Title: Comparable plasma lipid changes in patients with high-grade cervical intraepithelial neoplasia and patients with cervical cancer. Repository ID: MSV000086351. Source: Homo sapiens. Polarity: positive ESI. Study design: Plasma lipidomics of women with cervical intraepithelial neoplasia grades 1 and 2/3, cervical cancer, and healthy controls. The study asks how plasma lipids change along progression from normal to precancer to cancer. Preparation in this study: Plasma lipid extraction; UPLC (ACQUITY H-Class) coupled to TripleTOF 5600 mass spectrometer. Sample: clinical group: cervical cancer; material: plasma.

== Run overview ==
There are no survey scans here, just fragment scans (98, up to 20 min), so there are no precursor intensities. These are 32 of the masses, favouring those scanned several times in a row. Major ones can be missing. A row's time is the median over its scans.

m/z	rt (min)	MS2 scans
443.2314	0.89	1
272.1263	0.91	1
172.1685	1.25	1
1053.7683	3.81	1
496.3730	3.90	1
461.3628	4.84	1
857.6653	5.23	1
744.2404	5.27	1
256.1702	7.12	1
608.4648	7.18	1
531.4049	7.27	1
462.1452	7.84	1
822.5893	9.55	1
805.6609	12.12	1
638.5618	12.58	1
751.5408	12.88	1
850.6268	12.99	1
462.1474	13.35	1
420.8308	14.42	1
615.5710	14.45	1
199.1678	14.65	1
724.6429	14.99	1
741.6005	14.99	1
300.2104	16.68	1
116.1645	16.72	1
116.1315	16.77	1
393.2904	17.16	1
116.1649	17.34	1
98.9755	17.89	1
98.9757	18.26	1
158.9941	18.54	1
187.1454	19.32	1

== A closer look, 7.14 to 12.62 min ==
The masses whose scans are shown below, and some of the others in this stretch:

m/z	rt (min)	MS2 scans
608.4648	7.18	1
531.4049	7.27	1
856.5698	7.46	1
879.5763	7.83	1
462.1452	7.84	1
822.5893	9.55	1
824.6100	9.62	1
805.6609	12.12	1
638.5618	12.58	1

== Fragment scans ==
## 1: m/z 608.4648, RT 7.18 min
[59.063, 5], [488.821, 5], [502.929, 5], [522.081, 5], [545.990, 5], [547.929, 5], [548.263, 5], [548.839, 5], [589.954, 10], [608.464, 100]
Tentative composition C32H67NO7P+. This scan alone may not settle the call.

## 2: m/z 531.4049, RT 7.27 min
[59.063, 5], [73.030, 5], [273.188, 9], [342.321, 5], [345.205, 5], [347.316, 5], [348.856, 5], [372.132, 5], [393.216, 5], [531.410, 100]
Tentative composition C30H59O5S+. This scan alone may not settle the call.

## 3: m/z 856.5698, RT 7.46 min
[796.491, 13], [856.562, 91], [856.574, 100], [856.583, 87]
Probably Hex2Cer 32:1;O2, C44H83NO13, as [M+Na]+. This ion alone may not settle the call.

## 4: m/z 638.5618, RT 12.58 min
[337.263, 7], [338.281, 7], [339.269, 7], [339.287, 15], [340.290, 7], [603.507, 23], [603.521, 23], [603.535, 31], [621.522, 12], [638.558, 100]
Tentative composition C39H74NO5+. What was isolated is the M+2 isotope of that ion.

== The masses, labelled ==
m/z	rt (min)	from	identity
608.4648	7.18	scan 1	tentatively C32H67NO7P+
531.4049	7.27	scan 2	tentatively C30H59O5S+
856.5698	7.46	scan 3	likely Hex2Cer 32:1;O2, C44H83NO13 [M+Na]+
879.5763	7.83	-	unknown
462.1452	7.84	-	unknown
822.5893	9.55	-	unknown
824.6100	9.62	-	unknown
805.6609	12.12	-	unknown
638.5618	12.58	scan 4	perhaps an isotope peak of C39H74NO5+